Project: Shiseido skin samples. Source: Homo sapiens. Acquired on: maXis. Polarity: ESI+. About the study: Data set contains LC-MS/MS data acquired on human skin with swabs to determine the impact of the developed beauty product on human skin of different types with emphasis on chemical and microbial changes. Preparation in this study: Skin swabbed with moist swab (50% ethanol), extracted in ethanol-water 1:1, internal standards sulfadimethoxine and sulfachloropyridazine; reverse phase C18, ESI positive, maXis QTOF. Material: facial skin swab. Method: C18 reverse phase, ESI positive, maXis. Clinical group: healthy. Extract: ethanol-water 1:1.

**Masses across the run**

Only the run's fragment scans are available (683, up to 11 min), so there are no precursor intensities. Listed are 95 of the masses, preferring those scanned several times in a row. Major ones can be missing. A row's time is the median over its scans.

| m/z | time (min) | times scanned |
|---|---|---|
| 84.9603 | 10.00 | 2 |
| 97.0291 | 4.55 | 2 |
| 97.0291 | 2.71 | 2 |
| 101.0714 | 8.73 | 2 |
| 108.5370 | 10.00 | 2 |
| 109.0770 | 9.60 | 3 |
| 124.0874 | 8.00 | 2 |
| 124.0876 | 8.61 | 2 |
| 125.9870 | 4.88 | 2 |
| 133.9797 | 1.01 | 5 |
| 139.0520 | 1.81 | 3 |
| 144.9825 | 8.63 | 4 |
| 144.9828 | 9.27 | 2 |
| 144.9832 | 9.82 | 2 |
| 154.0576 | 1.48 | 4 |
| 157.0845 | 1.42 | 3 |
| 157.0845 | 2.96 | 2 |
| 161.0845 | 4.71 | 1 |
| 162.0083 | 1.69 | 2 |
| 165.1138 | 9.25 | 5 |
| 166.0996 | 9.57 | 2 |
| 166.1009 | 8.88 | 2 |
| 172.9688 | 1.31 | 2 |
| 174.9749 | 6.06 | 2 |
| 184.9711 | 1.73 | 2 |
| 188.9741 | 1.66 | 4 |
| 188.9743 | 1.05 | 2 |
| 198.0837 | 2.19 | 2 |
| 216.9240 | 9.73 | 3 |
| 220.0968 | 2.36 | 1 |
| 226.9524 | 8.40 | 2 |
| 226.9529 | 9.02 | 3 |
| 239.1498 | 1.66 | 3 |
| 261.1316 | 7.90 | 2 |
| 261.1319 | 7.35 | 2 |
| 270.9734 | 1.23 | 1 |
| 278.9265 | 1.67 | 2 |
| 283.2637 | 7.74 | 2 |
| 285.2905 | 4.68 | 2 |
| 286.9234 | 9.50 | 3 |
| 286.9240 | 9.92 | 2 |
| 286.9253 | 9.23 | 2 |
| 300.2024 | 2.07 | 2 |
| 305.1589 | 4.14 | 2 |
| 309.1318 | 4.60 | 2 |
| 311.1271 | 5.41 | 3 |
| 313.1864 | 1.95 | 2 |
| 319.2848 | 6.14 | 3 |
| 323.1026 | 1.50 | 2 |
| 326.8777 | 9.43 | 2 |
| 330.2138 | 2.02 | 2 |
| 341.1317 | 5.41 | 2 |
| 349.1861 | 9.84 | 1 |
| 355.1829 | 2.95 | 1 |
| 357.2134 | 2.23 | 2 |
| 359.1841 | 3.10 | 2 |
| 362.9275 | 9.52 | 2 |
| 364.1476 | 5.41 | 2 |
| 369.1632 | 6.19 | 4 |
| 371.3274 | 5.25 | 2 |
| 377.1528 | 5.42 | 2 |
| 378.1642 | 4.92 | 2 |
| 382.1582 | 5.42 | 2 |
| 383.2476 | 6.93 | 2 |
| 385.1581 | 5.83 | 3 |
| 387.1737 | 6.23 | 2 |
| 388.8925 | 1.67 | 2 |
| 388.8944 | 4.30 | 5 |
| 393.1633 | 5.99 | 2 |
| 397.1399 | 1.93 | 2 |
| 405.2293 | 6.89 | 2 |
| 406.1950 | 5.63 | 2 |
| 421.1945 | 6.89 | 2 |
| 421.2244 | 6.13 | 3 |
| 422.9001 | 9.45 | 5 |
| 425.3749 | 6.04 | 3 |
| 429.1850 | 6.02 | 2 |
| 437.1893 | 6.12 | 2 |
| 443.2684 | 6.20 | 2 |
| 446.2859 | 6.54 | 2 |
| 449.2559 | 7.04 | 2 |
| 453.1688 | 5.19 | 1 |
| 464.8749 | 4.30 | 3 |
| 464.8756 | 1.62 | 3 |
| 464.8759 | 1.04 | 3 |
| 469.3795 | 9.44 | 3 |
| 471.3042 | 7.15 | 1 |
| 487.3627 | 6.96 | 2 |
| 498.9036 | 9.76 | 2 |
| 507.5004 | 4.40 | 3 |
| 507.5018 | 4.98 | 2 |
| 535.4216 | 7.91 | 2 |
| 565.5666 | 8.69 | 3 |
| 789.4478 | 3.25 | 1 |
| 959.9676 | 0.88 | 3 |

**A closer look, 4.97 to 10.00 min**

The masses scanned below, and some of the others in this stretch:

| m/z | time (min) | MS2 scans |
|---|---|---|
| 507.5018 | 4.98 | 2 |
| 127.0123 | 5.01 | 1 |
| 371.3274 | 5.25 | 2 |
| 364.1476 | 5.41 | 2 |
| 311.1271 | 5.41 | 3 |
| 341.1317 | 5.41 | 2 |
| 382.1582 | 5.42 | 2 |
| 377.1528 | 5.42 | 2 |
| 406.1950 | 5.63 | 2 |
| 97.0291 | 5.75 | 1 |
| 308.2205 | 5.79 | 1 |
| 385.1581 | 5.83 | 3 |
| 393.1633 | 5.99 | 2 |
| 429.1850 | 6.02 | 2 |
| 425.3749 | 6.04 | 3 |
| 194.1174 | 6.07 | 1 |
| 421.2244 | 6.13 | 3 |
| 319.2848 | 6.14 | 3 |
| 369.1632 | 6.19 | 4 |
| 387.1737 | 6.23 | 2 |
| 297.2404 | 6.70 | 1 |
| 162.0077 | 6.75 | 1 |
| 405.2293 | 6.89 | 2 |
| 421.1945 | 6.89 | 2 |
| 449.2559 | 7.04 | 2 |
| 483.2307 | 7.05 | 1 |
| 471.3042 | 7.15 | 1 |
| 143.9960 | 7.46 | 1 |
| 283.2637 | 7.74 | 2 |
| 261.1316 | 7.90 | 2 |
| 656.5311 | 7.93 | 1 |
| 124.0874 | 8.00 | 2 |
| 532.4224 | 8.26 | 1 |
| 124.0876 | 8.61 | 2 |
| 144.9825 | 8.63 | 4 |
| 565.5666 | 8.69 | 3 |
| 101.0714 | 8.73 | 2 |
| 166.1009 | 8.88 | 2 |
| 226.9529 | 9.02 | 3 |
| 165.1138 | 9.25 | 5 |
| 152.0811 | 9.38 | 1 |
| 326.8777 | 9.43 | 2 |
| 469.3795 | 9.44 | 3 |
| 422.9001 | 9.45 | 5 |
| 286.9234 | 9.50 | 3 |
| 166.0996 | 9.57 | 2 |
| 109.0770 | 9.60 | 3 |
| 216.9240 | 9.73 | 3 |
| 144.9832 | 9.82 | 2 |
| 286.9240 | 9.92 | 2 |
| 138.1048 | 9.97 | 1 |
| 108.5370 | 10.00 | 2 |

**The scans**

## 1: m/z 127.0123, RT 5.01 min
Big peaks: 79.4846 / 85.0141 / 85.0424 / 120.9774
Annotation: Likely inorganic or metal-containing ion. This scan alone may not settle the call.

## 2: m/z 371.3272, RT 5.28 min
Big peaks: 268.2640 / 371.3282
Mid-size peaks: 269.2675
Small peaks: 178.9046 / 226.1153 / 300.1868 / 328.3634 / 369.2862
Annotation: Tentative composition C21H43N2O3+. This scan alone may not settle the call.
Annotated peaks: 371.3282 = C21H43N2O3+ precursor | 268.2640 = C17H34NO+

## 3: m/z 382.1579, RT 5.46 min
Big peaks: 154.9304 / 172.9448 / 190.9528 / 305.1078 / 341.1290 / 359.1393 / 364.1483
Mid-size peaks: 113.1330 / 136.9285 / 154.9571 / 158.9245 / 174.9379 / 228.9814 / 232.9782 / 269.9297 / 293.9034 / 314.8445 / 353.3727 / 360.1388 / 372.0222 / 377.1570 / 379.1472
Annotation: Losses from the precursor: H2O to 364.1483.

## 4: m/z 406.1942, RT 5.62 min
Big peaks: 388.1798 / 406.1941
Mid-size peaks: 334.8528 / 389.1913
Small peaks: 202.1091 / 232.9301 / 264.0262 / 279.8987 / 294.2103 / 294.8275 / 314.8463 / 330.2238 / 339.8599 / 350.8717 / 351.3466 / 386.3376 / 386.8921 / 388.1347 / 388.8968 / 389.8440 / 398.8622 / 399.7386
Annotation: Formula candidates: C18H32NO7S+, score 0.14.

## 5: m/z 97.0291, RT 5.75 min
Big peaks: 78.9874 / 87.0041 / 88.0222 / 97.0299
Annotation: Tentative composition C5H5O2+. This scan alone may not settle the call.

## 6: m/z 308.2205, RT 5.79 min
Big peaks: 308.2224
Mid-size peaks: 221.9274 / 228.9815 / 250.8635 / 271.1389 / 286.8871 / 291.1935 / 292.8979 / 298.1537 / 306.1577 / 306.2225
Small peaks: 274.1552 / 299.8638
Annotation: Tentative composition C16H31NNaO3+. This ion alone may not settle the call.

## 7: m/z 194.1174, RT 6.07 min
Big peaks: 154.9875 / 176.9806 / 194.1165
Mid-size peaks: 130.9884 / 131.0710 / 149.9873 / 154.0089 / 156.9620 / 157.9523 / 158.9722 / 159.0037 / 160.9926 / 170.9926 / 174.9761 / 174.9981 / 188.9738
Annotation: Tentative composition C11H16NO2+. This scan alone may not settle the call. Much of the strong signal is not assigned to this ion.

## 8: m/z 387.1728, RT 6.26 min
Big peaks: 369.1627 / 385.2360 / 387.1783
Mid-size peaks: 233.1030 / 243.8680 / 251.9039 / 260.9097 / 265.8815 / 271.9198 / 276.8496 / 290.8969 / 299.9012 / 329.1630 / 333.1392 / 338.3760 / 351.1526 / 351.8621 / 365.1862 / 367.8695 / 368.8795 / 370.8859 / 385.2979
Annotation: Losses from the precursor: H2O to 369.1627, 2 H2O to 351.1526, 3 H2O to 333.1392.

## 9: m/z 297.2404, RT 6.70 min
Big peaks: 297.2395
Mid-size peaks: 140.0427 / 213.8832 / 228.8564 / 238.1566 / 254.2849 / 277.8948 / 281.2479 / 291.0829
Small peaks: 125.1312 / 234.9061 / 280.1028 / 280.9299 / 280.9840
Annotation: The ion is C16H34NaO3+. This ion alone may not settle the call.

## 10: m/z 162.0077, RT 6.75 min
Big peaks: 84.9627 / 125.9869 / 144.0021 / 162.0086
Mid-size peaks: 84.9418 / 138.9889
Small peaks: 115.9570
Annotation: Likely inorganic or metal-containing ion.

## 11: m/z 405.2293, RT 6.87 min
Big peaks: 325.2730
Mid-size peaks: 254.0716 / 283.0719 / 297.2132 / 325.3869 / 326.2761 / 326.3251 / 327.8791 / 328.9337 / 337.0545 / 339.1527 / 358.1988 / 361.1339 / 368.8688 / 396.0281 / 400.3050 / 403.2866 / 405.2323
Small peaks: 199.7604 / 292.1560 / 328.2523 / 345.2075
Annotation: C18H38NaO6S+; most likely C18H38O6S as [M+Na]+. No structure assigned. Class: Organic sulfuric acids and derivatives. This scan alone may not settle the call.
Annotated peaks: 405.2323 = C18H38NaO6S+ precursor | 345.2075 = C16H34NaO4S+ (C2H4O2 lost) | 325.2730 = C18H38NaO3+ (SO3 lost)
Possible structures for C18H38O6S [M+Na]+ (probability): 2-(2-tetradecoxyethoxy)ethyl hydrogen sulfate, CCCCCCCCCCCCCCOCCOCCOS(=O)(=O)O, p=35% | none of these, p=65%

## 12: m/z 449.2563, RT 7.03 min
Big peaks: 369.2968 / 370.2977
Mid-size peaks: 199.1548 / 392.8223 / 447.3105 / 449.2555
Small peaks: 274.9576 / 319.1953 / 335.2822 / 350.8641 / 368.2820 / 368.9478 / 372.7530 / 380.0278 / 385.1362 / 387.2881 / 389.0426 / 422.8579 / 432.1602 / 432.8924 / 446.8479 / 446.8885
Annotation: Likely 2-[2-(2-tetradecoxyethoxy)ethoxy]ethyl hydrogen sulfate, CCCCCCCCCCCCCCOCCOCCOCCOS(=O)(=O)O or a close isomer (C20H42O7S, [M+Na]+). This scan alone may not settle the call.
Annotated peaks: 449.2555 = C20H42NaO7S+ precursor | 369.2968 = C20H42NaO4+ (SO3 lost) | 335.2822 = C18H39O5+

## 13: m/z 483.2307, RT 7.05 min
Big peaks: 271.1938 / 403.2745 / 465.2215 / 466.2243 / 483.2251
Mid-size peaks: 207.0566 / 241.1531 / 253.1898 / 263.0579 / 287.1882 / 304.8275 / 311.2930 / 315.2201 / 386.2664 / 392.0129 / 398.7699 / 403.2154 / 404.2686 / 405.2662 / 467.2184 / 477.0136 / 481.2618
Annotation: Losses from the precursor: H2O to 465.2215, SO3 to 403.2745. Formula candidates: C27H35N2O4S+, score 0.19.

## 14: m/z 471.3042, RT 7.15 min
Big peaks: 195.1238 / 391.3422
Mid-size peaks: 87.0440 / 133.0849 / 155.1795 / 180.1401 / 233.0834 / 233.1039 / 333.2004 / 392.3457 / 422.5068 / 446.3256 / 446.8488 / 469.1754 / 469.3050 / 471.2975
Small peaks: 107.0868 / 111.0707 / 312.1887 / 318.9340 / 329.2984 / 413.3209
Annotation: Tentative composition C22H47O8S+. This scan alone may not settle the call.
Annotated peaks: 471.2975 = C22H47O8S+ precursor | 391.3422 = C22H47O5+ (SO3 lost) | 233.1039 = C10H17O6+ | 195.1238 = C8H19O5+ | 155.1795 = C11H23+ | 133.0849 = C6H13O3+ | 107.0868 = C8H11+ | 87.0440 = C4H7O2+

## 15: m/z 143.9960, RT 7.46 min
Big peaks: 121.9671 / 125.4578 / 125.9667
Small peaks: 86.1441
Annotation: Likely inorganic or metal-containing ion. This scan alone may not settle the call.

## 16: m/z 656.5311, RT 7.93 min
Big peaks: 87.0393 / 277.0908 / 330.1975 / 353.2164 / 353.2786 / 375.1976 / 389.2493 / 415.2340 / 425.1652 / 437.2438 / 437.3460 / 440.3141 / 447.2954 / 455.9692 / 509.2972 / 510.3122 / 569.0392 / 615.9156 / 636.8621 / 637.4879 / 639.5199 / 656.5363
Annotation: The ion is C34H74NO10+. This scan alone may not settle the call. Much of the strong signal is not assigned to this ion.

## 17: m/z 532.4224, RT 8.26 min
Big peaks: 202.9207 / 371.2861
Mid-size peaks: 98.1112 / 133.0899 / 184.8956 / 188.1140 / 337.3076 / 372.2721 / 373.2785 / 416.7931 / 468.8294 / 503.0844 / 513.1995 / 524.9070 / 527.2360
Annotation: Tentative composition C29H58NO7+. This ion alone may not settle the call.

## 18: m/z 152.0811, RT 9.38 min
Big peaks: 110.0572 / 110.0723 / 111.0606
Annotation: Tentative composition C7H10N3O+. This scan alone may not settle the call.

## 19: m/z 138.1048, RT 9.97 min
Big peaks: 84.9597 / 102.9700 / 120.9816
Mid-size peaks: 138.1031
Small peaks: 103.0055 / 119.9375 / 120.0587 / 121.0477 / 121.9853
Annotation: C7H12N3+; most likely C7H11N3 as [M+H]+. No structure assigned. Much of the strong signal is not assigned to this ion.

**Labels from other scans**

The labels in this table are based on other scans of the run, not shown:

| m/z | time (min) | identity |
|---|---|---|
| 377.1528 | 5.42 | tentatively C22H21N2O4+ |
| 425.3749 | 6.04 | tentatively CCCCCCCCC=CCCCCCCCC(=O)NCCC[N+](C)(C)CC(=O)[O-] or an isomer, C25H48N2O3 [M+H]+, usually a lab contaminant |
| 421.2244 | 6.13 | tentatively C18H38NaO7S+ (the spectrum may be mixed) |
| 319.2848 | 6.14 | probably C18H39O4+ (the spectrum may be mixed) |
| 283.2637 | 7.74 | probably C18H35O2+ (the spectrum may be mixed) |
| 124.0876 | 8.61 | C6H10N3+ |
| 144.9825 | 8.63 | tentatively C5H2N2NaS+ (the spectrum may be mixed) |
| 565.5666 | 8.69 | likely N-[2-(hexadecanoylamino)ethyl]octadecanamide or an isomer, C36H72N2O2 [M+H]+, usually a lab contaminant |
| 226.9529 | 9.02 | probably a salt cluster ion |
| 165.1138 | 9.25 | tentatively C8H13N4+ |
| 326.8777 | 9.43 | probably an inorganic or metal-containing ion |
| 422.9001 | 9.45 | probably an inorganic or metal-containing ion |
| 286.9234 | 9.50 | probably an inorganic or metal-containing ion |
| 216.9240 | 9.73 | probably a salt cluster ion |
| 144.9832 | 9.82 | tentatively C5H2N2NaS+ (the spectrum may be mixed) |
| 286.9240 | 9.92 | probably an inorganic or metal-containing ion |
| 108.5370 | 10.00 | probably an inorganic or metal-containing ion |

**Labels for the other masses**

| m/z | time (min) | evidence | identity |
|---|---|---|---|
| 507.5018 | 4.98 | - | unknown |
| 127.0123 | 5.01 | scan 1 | probably an inorganic or metal-containing ion |
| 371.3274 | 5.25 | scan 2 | tentatively C21H43N2O3+ |
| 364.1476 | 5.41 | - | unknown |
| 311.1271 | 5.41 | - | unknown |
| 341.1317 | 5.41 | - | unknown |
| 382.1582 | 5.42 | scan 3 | unknown |
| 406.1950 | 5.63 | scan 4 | unknown |
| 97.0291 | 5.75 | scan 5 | tentatively C5H5O2+ |
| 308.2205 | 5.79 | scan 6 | tentatively C16H31NNaO3+ |
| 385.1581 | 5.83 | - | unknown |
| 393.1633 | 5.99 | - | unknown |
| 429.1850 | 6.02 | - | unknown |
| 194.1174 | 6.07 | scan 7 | tentatively C11H16NO2+ (the spectrum may be mixed) |
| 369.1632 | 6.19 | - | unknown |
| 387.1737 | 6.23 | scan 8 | unknown |
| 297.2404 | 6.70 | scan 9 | probably C16H34NaO3+ |
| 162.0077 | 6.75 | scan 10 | probably an inorganic or metal-containing ion |
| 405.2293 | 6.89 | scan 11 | probably C18H38O6S [M+Na]+ |
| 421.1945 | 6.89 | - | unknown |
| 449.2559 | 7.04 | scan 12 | likely 2-[2-(2-tetradecoxyethoxy)ethoxy]ethyl hydrogen sulfate or an isomer, C20H42O7S [M+Na]+, usually a lab contaminant |
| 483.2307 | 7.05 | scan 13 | unknown |
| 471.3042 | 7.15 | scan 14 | tentatively C22H47O8S+ |
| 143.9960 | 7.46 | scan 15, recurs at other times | probably an inorganic or metal-containing ion (perhaps background, or a peak's tail) |
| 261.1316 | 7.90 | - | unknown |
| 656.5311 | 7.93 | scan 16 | probably C34H74NO10+ (the spectrum may be mixed) |
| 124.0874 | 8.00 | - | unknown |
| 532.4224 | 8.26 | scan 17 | tentatively C29H58NO7+ |
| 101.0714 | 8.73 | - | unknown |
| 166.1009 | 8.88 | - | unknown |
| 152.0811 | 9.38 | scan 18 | tentatively C7H10N3O+ |
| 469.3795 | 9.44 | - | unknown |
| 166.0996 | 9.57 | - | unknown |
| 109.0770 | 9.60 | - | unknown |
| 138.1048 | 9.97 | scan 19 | probably C7H11N3 [M+H]+ (the spectrum may be mixed) |